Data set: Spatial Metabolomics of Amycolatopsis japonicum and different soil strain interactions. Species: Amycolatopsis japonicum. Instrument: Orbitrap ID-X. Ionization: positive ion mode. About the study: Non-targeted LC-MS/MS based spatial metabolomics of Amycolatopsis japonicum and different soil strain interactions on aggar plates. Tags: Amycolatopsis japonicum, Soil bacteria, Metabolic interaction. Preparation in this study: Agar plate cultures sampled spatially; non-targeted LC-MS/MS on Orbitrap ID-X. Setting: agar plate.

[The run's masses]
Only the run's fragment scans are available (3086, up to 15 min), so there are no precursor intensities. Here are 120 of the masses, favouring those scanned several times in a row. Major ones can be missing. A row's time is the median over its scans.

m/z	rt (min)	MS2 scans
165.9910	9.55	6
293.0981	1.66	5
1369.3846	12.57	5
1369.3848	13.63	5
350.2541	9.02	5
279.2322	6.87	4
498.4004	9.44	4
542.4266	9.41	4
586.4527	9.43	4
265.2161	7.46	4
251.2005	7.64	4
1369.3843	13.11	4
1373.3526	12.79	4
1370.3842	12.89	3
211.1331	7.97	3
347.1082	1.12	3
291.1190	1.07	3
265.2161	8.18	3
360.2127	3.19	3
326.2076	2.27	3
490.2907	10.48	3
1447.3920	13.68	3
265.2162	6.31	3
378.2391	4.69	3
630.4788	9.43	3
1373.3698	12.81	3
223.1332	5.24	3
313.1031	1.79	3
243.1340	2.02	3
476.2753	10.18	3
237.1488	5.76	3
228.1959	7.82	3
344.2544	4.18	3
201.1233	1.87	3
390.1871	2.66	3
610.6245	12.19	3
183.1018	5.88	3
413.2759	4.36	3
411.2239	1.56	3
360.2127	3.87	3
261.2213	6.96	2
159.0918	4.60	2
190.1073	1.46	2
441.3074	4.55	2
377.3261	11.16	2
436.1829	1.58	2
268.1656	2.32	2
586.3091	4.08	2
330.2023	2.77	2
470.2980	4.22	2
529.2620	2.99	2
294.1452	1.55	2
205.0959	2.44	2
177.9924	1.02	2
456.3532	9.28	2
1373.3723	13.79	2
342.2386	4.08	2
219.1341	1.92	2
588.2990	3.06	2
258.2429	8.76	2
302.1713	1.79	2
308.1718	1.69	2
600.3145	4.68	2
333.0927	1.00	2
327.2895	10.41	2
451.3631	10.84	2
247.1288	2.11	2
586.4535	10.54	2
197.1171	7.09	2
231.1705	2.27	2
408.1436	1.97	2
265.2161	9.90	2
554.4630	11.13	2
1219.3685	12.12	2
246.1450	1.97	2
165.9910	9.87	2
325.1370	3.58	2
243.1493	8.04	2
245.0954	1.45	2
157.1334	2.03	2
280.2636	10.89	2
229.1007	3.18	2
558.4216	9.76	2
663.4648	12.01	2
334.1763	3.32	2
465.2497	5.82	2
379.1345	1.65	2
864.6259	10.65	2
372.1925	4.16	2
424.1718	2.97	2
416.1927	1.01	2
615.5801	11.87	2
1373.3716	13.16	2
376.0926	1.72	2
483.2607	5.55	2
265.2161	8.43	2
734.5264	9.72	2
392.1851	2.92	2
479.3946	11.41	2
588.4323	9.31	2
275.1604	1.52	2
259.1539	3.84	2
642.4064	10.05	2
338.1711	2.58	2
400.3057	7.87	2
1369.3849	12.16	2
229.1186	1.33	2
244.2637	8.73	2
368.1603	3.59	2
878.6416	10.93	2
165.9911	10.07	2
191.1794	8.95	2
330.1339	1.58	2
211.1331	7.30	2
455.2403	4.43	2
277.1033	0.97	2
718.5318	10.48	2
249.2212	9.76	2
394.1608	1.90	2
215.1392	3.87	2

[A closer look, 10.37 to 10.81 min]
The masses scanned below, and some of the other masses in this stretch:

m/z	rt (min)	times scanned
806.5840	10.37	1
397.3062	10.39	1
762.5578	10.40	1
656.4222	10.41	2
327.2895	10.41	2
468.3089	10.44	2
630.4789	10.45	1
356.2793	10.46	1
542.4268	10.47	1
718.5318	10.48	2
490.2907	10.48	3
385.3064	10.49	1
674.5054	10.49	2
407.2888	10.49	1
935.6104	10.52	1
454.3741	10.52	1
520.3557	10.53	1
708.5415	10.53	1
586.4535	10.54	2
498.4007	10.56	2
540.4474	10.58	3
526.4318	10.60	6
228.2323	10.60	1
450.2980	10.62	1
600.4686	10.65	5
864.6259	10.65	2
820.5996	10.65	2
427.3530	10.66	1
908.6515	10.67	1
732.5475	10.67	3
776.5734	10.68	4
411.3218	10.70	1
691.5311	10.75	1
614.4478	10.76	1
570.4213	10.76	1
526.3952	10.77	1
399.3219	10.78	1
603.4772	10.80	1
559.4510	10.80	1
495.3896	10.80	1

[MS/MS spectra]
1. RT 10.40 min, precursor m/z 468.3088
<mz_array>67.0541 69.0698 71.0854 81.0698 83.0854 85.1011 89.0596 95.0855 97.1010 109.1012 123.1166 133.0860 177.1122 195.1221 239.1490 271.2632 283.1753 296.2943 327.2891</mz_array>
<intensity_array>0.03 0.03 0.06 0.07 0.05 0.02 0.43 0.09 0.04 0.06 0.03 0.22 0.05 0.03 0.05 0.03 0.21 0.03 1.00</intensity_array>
[M+H]+ of LPE 17:0, C22H46NO7P (rule-based lipid annotation).
Assigned peaks: 71.0854 C5H11+ | 81.0698 C6H9+ | 83.0854 C6H11+ | 89.0596 C4H9O2+ | 95.0855 C7H11+ | 109.1012 C8H13+ | 133.0860 C6H13O3+ | 177.1122 C8H17O4+ | 327.2891 C20H39O3+

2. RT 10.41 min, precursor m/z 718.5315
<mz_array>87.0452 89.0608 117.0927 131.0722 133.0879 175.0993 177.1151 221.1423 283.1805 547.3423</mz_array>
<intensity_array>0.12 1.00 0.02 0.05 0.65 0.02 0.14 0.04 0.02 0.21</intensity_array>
Best ion formula, uncertain: C35H76NO13+.

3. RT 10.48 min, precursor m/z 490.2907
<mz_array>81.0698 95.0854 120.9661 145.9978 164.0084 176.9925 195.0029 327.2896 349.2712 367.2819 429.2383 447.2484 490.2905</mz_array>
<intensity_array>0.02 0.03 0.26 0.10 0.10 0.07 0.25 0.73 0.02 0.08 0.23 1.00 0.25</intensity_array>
Elutes with scan 1, and together they fit one molecule, C22H46NO7P, as [M+H]+ there and [M+Na]+ here. Tentatively the lipid LPE 17:0 (C22H46NO7P, [M+Na]+). Estimated probability 0.97.
Assigned peaks: 145.9978 C2H6NNaO3P+ | 164.0084 C2H8NNaO4P+ | 176.9925 C3H7NaO5P+ | 195.0029 C3H9NaO6P+ | 327.2896 C20H39O3+ | 367.2819 C20H40NaO4+ | 429.2383 C20H39NaO6P+ (C2H7NO lost) | 447.2484 C20H41NaO7P+ (C2H5N lost) | 490.2905 C22H46NNaO7P+ precursor

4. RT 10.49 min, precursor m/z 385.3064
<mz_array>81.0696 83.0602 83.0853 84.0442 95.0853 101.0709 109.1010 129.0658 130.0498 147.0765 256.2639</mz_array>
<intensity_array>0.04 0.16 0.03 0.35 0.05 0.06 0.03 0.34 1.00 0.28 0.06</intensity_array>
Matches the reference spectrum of Gln-C16:0. Formula C21H40N2O4, ion [M+H]+, structure CCCCCCCCCCCCCCCC(=O)NC(CCC(N)=O)C(=O)O. Branching and double-bond position are not determined by this spectrum.
Assigned peaks: 81.0696 C6H9+ | 83.0602 C4H7N2+ | 83.0853 C6H11+ | 84.0442 C4H6NO+ | 95.0853 C7H11+ | 101.0709 C4H9N2O+ | 109.1010 C8H13+ | 129.0658 C5H9N2O2+ | 130.0498 C5H8NO3+ | 147.0765 C5H11N2O3+ | 256.2639 C16H34NO+

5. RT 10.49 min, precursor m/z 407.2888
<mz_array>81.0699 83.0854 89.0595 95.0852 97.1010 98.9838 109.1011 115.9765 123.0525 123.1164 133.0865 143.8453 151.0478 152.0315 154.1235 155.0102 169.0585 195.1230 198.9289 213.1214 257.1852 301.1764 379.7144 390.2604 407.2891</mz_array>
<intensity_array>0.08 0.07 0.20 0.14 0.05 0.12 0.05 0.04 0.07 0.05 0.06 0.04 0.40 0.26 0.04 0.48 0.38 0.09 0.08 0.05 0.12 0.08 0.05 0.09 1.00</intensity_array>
Appears at about the same time as scan 4, and together they fit one molecule, C21H40N2O4, as [M+H]+ there and [M+Na]+ here. Likely Gln-C16:0, CCCCCCCCCCCCCCCC(=O)NC(CCC(N)=O)C(=O)O or a close isomer (C21H40N2O4, [M+Na]+). Estimated probability 0.71. Likely class: Carboxylic acids and derivatives.
Structure candidates for C21H40N2O4 [M+Na]+, most likely first: Gln-C16:0, CCCCCCCCCCCCCCCC(=O)NC(CCC(N)=O)C(=O)O, p=31% | 5-amino-4-(hexadecanoylamino)-5-oxopentanoic acid, CCCCCCCCCCCCCCCC(=O)NC(CCC(=O)O)C(N)=O, p=3% | something else, p=66%
Assigned peaks: 81.0699 C6H9+ | 83.0854 C6H11+ | 95.0852 C7H11+ | 97.1010 C7H13+ | 109.1011 C8H13+ | 123.0525 C4H8N2NaO+ | 123.1164 C9H15+ | 151.0478 C5H8N2NaO2+ | 152.0315 C5H7NNaO3+ | 169.0585 C5H10N2NaO3+ | 213.1214 C8H18N2NaO3+ | 257.1852 C13H25N2O3+ | 390.2604 C21H37NNaO4+ (NH3 lost) | 407.2891 C21H40N2NaO4+ precursor

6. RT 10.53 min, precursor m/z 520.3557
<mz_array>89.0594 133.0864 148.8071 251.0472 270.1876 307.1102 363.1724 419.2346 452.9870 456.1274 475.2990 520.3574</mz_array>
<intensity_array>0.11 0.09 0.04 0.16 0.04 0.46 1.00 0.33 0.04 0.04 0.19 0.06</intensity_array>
Tentatively bis(2,4-ditert-butylphenyl) ethyl phosphate, CCOP(=O)(Oc1ccc(C(C)(C)C)cc1C(C)(C)C)Oc1ccc(C(C)(C)C)cc1C(C)(C)C (C30H47O4P, [M+NH4]+). Estimated probability 0.63.
Structure candidates for C30H47O4P [M+NH4]+, most likely first: bis(2,4-ditert-butylphenyl) ethyl phosphate, CCOP(=O)(Oc1ccc(C(C)(C)C)cc1C(C)(C)C)Oc1ccc(C(C)(C)C)cc1C(C)(C)C, p=63% | something else, p=37%
Assigned peaks: 251.0472 C12H12O4P+ | 363.1724 C20H28O4P+ | 419.2346 C24H36O4P+ | 520.3574 C30H51NO4P+ precursor

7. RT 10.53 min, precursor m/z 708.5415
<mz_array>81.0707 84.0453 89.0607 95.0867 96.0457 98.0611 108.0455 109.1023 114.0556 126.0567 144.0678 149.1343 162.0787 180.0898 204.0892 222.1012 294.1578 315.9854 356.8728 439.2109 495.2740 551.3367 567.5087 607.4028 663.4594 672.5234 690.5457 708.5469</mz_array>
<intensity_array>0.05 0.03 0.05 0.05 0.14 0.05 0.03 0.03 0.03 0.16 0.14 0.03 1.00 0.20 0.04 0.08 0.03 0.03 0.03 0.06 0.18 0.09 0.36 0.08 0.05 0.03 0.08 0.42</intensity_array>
Best ion formula, uncertain: C41H74NO8+. This spectrum alone may not be enough to confirm it. Much of the strong signal is not assigned to this ion.

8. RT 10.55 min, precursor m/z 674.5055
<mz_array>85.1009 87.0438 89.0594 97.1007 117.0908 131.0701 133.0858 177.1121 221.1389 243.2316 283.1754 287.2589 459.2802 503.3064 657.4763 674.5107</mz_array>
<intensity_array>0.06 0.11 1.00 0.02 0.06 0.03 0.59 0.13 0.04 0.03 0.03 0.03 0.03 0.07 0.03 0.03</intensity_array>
Tentatively CCCCCCCCCCCOCCOCCOCCOCCOCCOCCOCCOCCOCCOCCOCCO or a related isomer (C33H68O12, [M+NH4]+). Estimated probability 0.61. Likely class: Organooxygen compounds.
Assigned peaks: 85.1009 C6H13+ | 87.0438 C4H7O2+ | 89.0594 C4H9O2+ | 117.0908 C6H13O2+ | 133.0858 C6H13O3+ | 177.1121 C8H17O4+ | 503.3064 C22H47O12+ | 674.5107 C33H72NO12+ precursor

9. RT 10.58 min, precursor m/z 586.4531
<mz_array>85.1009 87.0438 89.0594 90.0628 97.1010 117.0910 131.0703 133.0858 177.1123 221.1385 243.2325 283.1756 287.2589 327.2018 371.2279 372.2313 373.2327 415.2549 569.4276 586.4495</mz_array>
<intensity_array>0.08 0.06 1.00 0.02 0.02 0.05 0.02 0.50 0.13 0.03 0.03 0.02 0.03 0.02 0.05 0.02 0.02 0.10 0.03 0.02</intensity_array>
Likely CCCCCCCCCCCOCCOCCOCCOCCOCCOCCOCCOCCOCCO or a close isomer (C29H60O10, [M+NH4]+). Estimated probability 0.70. Likely class: Organooxygen compounds.
Assigned peaks: 85.1009 C6H13+ | 87.0438 C4H7O2+ | 89.0594 C4H9O2+ | 117.0910 C6H13O2+ | 133.0858 C6H13O3+ | 177.1123 C8H17O4+ | 371.2279 C16H35O9+ | 586.4495 C29H64NO10+ precursor

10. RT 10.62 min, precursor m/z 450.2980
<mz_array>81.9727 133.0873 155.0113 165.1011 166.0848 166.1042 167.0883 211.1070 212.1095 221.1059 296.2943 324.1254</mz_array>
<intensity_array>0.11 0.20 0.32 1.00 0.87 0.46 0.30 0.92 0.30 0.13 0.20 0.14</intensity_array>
Best ion formula, uncertain: C22H45NO6P+. This ion alone may not settle the call.

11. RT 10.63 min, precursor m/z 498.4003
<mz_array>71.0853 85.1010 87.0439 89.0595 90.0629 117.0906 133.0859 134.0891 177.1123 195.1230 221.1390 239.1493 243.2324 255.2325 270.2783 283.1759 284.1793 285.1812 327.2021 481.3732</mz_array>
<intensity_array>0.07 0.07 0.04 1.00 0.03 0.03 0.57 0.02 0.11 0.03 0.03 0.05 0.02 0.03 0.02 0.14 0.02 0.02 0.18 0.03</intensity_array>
Tentatively CCCCCCCCCCCOCCOCCOCCOCCOCCOCCOCCO or a related isomer (C25H52O8, [M+NH4]+). Estimated probability 0.54. Likely class: Organooxygen compounds.
Assigned peaks: 71.0853 C5H11+ | 85.1010 C6H13+ | 87.0439 C4H7O2+ | 89.0595 C4H9O2+ | 133.0859 C6H13O3+ | 177.1123 C8H17O4+ | 239.1493 C10H23O6+

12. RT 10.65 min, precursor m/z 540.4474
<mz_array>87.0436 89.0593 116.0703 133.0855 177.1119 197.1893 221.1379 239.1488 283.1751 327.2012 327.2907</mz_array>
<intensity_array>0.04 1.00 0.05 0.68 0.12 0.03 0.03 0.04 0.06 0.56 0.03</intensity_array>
Tentatively CCCCCCCCCCCCCCOCCOCCOCCOCCOCCOCCOCCO or a related isomer (C28H58O8, [M+NH4]+). Estimated probability 0.61. Likely class: Organooxygen compounds.
Assigned peaks: 239.1488 C10H23O6+ | 283.1751 C12H27O7+ | 327.2012 C14H31O8+

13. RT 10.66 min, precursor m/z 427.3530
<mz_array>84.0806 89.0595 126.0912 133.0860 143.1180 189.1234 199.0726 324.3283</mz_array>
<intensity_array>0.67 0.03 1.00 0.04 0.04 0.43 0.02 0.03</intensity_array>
Ion C24H47N2O4+, likely [M+H]+ of C24H46N2O4; structure open. Estimated probability 0.99. Likely class: Carboxylic acids and derivatives.
Structure candidates for C24H46N2O4 [M+H]+, most likely first: 6-acetamido-2-(hexadecanoylamino)hexanoic acid, CCCCCCCCCCCCCCCC(=O)NC(CCCCNC(C)=O)C(=O)O, p=28% | 2-acetamido-6-(hexadecanoylamino)hexanoic acid, CCCCCCCCCCCCCCCC(=O)NCCCCC(NC(C)=O)C(=O)O, p=25% | something else, p=47%
Assigned peaks: 84.0806 C5H10N+ | 126.0912 C7H12NO+ | 143.1180 C7H15N2O+ | 189.1234 C8H17N2O3+

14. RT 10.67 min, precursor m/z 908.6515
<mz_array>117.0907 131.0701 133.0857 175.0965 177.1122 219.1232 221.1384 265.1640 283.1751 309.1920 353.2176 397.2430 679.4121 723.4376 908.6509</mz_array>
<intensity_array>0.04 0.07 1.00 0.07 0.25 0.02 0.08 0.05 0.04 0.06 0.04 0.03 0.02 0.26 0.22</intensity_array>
Best ion formula, uncertain: C44H94NO17+. Estimated probability 0.69.
Structure candidates for C44H90O17 [M+NH4]+, most likely first: CCCCCCCCCCCCOCCOCCOCCOCCOCCOCCOCCOCCOCCOCCOCCOCCOCCOCCOCCOCCO, p=49% | something else, p=51%
Assigned peaks: 117.0907 C6H13O2+ | 131.0701 C6H11O3+ | 133.0857 C6H13O3+ | 175.0965 C8H15O4+ | 177.1122 C8H17O4+ | 221.1384 C10H21O5+ | 265.1640 C12H25O6+ | 723.4376 C32H67O17+ | 908.6509 C44H94NO17+ precursor

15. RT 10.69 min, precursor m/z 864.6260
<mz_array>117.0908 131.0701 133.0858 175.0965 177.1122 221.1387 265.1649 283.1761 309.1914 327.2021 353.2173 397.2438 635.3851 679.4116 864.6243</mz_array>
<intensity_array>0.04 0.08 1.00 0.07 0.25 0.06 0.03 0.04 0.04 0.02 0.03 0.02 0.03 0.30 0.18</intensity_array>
Ion C42H90NO16+, likely [M+NH4]+ of C42H86O16; structure open. Estimated probability 0.80.
Structure candidates for C42H86O16 [M+NH4]+, most likely first: CCCCCCCCCCCCOCCOCCOCCOCCOCCOCCOCCOCCOCCOCCOCCOCCOCCOCCOCCO, p=50% | something else, p=50%
Assigned peaks: 131.0701 C6H11O3+ | 133.0858 C6H13O3+ | 175.0965 C8H15O4+ | 177.1122 C8H17O4+ | 221.1387 C10H21O5+ | 309.1914 C14H29O7+ | 679.4116 C30H63O16+ | 864.6243 C42H90NO16+ precursor

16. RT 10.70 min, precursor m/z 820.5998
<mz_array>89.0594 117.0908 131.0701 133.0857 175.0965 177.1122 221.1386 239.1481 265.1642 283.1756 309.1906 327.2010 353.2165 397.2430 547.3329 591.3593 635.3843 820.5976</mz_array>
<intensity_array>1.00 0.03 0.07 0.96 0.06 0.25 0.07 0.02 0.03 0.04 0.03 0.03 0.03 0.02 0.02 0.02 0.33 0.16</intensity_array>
Ion C40H86NO15+, likely [M+NH4]+ of C40H82O15; structure open. This scan alone may not settle the call. Estimated probability 0.71.
Structure candidates for C40H82O15 [M+NH4]+, most likely first: CCCCCCCCCCCCOCCOCCOCCOCCOCCOCCOCCOCCOCCOCCOCCOCCOCCOCCO, p=29% | something else, p=71%
Assigned peaks: 89.0594 C4H9O2+ | 131.0701 C6H11O3+ | 133.0857 C6H13O3+ | 175.0965 C8H15O4+ | 177.1122 C8H17O4+ | 221.1386 C10H21O5+ | 635.3843 C28H59O15+ | 820.5976 C40H86NO15+ precursor

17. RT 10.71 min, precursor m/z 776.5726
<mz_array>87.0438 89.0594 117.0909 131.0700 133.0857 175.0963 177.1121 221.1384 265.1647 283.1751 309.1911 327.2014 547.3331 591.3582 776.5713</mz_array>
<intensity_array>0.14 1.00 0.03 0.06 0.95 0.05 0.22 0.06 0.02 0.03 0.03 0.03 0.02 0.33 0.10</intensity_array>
Best ion formula, uncertain: C38H82NO14+. Estimated probability 0.50. Likely class: Organooxygen compounds.
Structure candidates for C38H78O14 [M+NH4]+, most likely first: CCCCCCCCCCCCOCCOCCOCCOCCOCCOCCOCCOCCOCCOCCOCCOCCOCCO, p=42% | something else, p=58%
Assigned peaks: 87.0438 C4H7O2+ | 89.0594 C4H9O2+ | 131.0700 C6H11O3+ | 133.0857 C6H13O3+ | 175.0963 C8H15O4+ | 177.1121 C8H17O4+ | 221.1384 C10H21O5+ | 591.3582 C26H55O14+ | 776.5713 C38H82NO14+ precursor

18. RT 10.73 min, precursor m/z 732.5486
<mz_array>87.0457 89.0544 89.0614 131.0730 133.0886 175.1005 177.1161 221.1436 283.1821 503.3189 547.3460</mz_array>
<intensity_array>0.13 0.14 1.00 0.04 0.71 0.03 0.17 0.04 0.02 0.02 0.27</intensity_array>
Best ion formula, uncertain: C36H78NO13+. This scan alone may not settle the call. Much of the strong signal is not assigned to this ion.

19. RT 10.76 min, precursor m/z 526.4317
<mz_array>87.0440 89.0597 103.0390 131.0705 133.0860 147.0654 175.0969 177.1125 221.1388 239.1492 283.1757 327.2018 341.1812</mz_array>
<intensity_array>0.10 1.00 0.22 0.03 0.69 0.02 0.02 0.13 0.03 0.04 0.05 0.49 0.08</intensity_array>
Ion C27H60NO8+, likely [M+NH4]+ of C27H56O8; structure open. Estimated probability 0.88. Likely class: Organooxygen compounds.
Structure candidates for C27H56O8 [M+NH4]+, most likely first: CCCCCCCCCCCCCOCCOCCOCCOCCOCCOCCOCCO, p=18% | CCCCCCCCCCCC(C)OCCOCCOCCOCCOCCOCCOCCO (in silico), p=6% | something else, p=76%
Assigned peaks: 87.0440 C4H7O2+ | 103.0390 C4H7O3+ | 239.1492 C10H23O6+ | 283.1757 C12H27O7+ | 327.2018 C14H31O8+

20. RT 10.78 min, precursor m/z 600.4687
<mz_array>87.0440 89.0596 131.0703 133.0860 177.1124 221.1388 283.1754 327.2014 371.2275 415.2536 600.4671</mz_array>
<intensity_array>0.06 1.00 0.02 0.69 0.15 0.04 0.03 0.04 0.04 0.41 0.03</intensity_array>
Likely Polidocanol, CCCCCCCCCCCCOCCOCCOCCOCCOCCOCCOCCOCCOCCO or a close isomer (C30H62O10, [M+NH4]+). Estimated probability 0.86. Likely class: Organooxygen compounds.
Assigned peaks: 87.0440 C4H7O2+ | 89.0596 C4H9O2+ | 133.0860 C6H13O3+ | 177.1124 C8H17O4+ | 415.2536 C18H39O10+ | 600.4671 C30H66NO10+ precursor

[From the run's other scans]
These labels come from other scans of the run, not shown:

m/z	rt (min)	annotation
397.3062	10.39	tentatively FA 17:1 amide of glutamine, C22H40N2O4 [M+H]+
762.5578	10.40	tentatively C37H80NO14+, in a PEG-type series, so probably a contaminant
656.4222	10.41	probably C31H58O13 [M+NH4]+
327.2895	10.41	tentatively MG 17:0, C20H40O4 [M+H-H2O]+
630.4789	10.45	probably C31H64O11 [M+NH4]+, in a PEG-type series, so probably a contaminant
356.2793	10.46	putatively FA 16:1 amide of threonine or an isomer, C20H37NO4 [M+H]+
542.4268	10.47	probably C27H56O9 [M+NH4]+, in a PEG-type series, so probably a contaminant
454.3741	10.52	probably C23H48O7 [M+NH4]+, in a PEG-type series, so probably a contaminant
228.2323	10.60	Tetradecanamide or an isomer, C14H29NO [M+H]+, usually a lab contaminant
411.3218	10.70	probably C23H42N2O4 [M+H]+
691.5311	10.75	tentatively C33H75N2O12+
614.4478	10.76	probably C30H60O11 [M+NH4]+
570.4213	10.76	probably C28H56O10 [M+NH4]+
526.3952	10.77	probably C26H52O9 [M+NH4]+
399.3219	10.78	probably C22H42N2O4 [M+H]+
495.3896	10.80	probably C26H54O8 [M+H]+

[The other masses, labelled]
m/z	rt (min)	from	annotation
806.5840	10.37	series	probably an ethoxylated polymer, one of a series 44.026 Da apart in neutral mass
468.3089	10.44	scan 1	LPE 17:0, C22H46NO7P [M+H]+
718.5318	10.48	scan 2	tentatively C35H76NO13+, in a PEG-type series, so probably a contaminant
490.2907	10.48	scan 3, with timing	probably [M+Na]+ of the molecule that gives 468.3089 (LPE 17:0)
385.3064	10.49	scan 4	putatively Gln-C16:0 or an isomer, C21H40N2O4 [M+H]+
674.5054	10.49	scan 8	tentatively CCCCCCCCCCCOCCOCCOCCOCCOCCOCCOCCOCCOCCOCCOCCO or an isomer, C33H68O12 [M+NH4]+, usually a lab contaminant
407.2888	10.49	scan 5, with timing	probably [M+Na]+ of the molecule that gives 385.3064 (putatively Gln-C16:0 or an isomer)
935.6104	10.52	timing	probably [2M+H]+ of the molecule that gives 468.3089 (LPE 17:0)
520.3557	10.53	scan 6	tentatively bis(2,4-ditert-butylphenyl) ethyl phosphate, C30H47O4P [M+NH4]+, usually a lab contaminant
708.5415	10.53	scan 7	tentatively C41H74NO8+ (the spectrum may be mixed)
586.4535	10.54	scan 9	likely CCCCCCCCCCCOCCOCCOCCOCCOCCOCCOCCOCCOCCO or an isomer, C29H60O10 [M+NH4]+, usually a lab contaminant
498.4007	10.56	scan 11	tentatively CCCCCCCCCCCOCCOCCOCCOCCOCCOCCOCCO or an isomer, C25H52O8 [M+NH4]+, usually a lab contaminant
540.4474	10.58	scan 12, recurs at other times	tentatively CCCCCCCCCCCCCCOCCOCCOCCOCCOCCOCCOCCO or an isomer, C28H58O8 [M+NH4]+, usually a lab contaminant (perhaps background, or a peak's tail)
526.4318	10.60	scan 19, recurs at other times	probably C27H56O8 [M+NH4]+ (perhaps background, or a peak's tail)
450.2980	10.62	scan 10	tentatively C22H45NO6P+
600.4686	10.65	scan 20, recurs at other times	likely Polidocanol or an isomer, C30H62O10 [M+NH4]+, usually a lab contaminant (perhaps background, or a peak's tail)
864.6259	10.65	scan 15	probably C42H86O16 [M+NH4]+
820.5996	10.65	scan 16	probably C40H82O15 [M+NH4]+
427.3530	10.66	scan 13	probably C24H46N2O4 [M+H]+
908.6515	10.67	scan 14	tentatively C44H94NO17+
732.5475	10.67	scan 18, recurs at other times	tentatively C36H78NO13+ (the spectrum may be mixed) (perhaps background, or a peak's tail)
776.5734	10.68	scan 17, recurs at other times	tentatively C38H82NO14+ (perhaps background, or a peak's tail)
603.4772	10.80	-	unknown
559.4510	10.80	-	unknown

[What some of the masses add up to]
- At 10.44 min, 3 masses probably come from one molecule, LPE 17:0 (C22H46NO7P): 468.3089 [M+H]+, 490.2907 [M+Na]+ and 935.6104 [2M+H]+.
- At 10.49 min, 2 masses probably come from one molecule, putatively Gln-C16:0 or an isomer (C21H40N2O4): 385.3064 [M+H]+ and 407.2888 [M+Na]+.